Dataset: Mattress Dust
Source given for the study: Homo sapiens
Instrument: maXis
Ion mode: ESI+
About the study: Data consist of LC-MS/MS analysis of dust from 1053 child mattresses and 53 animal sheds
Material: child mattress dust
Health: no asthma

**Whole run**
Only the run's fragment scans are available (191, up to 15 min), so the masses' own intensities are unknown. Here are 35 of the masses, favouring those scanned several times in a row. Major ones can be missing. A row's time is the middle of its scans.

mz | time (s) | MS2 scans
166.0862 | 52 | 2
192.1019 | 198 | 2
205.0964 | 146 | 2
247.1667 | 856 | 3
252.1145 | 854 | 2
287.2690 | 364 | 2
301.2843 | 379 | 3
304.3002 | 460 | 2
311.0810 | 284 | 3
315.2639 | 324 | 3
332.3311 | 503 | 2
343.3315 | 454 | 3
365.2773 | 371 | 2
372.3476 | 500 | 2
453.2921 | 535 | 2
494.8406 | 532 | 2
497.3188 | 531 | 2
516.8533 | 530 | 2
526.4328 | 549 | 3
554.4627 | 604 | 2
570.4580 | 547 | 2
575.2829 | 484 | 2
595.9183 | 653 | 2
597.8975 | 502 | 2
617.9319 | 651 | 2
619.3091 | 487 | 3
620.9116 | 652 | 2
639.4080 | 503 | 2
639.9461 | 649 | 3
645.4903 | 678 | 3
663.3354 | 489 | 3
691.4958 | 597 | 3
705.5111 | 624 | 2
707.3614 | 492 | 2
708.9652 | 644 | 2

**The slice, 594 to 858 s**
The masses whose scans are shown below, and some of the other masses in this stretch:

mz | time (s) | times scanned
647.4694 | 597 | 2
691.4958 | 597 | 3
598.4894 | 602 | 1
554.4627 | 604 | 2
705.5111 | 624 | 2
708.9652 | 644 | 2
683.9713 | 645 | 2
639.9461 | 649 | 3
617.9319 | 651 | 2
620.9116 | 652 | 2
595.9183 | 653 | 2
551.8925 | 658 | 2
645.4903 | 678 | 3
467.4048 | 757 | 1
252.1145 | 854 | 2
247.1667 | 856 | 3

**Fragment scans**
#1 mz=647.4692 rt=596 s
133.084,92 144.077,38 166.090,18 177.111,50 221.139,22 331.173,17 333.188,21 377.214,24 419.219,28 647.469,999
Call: Ion C33H68NaO10+, likely [M+Na]+ of C33H68O10; structure open. (p = 0.75).
Peak assignments:
- 133.084 C6H13O3+
- 221.139 C10H21O5+
- 377.214 C16H34NaO8+
- 647.469 C33H68NaO10+ (precursor)
Candidates for C33H68O10 [M+Na]+, with the chance of each:
- CCCCCCCCCCCCCCCOCCOCCOCCOCCOCCOCCOCCOCCOCCO 0.39
- CCCCCCCCCCCCCOCCOCCOCCOCCOCCOCCOCCOCCOCCOCC 0.12
- CCCCCCCCCCCCOCC(C)OCC(C)OCC(C)OCCOCCOCCOCCOCCOCCO 0.05
- something else 0.44

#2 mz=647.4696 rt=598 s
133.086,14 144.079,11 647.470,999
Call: Ion C33H68NaO10+, likely [M+Na]+ of C33H68O10; structure open. A better scan would help confirm this. (p = 0.72).
Peak assignments:
- 133.086 C6H13O3+
- 647.470 C33H68NaO10+ (precursor)
Candidates for C33H68O10 [M+Na]+, with the chance of each:
- CCCCCCCCCCCCCCCOCCOCCOCCOCCOCCOCCOCCOCCOCCO 0.17
- CCCCCCCCCCCCOCC(C)OCC(C)OCC(C)OCCOCCOCCOCCOCCOCCO 0.07
- CCCCCCCCCCCCCOCCOCCOCCOCCOCCOCCOCCOCCOCCOCC 0.06
- something else 0.70

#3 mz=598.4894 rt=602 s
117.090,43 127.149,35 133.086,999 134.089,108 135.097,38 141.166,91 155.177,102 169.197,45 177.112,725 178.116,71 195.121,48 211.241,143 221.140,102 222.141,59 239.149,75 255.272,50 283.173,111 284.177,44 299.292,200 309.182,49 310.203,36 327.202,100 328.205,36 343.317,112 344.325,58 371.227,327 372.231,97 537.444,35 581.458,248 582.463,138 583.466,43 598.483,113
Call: [M+NH4]+ of C31H64O9; a weak lead is CCCCCCCCCCCCCCCOCCOCCOCCOCCOCCOCCOCCOCCO or something close to it. (p = 0.51). Likely class: Organooxygen compounds.
Peak assignments:
- 117.090 C6H13O2+
- 195.121 C8H19O5+
- 211.241 C15H31+
- 239.149 C10H23O6+
- 283.173 C12H27O7+
- 299.292 C19H39O2+
- 327.202 C14H31O8+
- 371.227 C16H35O9+
- 581.458 C31H65O9+
- 582.463 C30H64NO9+
- 598.483 C31H68NO9+ (precursor)
Candidates for C31H64O9 [M+NH4]+, with the chance of each:
- CCCCCCCCCCCCCCCOCCOCCOCCOCCOCCOCCOCCOCCO 0.41
- something else 0.59

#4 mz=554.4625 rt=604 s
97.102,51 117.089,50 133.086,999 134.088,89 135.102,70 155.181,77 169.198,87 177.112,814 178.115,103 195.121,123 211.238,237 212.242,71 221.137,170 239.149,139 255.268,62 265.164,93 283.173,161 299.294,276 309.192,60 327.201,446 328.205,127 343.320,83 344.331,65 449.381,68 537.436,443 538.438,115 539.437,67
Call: [M+NH4]+ of C29H60O8; a weak lead is CCCCCCCCCCCCCCCOCCOCCOCCOCCOCCOCCOCCO or something close to it. (p = 0.54). Likely class: Organooxygen compounds.
Peak assignments:
- 97.102 C7H13+
- 117.089 C6H13O2+
- 135.102 C6H15O3+
- 155.181 C11H23+
- 195.121 C8H19O5+
- 239.149 C10H23O6+
- 255.268 C17H35O+
- 265.164 C12H25O6+
- 283.173 C12H27O7+
- 299.294 C19H39O2+
- 327.201 C14H31O8+
- 449.381 C25H53O6+
- 537.436 C29H61O8+

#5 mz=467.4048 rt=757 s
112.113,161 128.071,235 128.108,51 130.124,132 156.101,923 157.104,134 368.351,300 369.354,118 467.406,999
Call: Fragments with one fitting formula: 130.124 C7H16NO+, 112.113 C7H14N+.

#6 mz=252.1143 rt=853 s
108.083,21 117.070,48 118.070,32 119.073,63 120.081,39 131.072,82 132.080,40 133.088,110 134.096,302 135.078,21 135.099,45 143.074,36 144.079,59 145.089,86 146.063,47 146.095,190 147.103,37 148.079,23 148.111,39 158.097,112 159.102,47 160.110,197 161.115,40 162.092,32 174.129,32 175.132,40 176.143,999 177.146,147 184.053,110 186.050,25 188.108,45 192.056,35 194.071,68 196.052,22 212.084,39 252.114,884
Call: Mass differences fit C5H8 to 184.053. Tentative formulas, best first: C14H19ClNO+, score 0.41.

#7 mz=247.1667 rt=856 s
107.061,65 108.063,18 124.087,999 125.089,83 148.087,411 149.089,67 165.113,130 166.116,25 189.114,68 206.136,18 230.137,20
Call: Ion formula probably C12H19N6+. (p = 0.74).
Peak assignments:
- 107.061 C6H7N2+
- 124.087 C6H10N3+
- 148.087 C8H10N3+
- 165.113 C8H13N4+
- 189.114 C10H13N4+

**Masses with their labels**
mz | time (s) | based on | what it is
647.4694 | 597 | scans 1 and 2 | probably C33H68O10 [M+Na]+
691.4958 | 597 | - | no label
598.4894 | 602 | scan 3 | tentatively CCCCCCCCCCCCCCCOCCOCCOCCOCCOCCOCCOCCOCCO or an isomer, C31H64O9 [M+NH4]+, usually a lab contaminant
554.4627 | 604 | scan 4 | tentatively CCCCCCCCCCCCCCCOCCOCCOCCOCCOCCOCCOCCO or an isomer, C29H60O8 [M+NH4]+, usually a lab contaminant
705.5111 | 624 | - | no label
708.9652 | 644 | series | likely an ethoxylated polymer, one of a series 44.026 Da apart in neutral mass
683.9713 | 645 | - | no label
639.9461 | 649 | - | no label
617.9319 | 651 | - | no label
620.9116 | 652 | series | likely an ethoxylated polymer, one of a series 44.026 Da apart in neutral mass
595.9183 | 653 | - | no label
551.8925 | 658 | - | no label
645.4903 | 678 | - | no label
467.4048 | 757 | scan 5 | no label
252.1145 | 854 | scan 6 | no label
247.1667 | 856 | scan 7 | tentatively C12H19N6+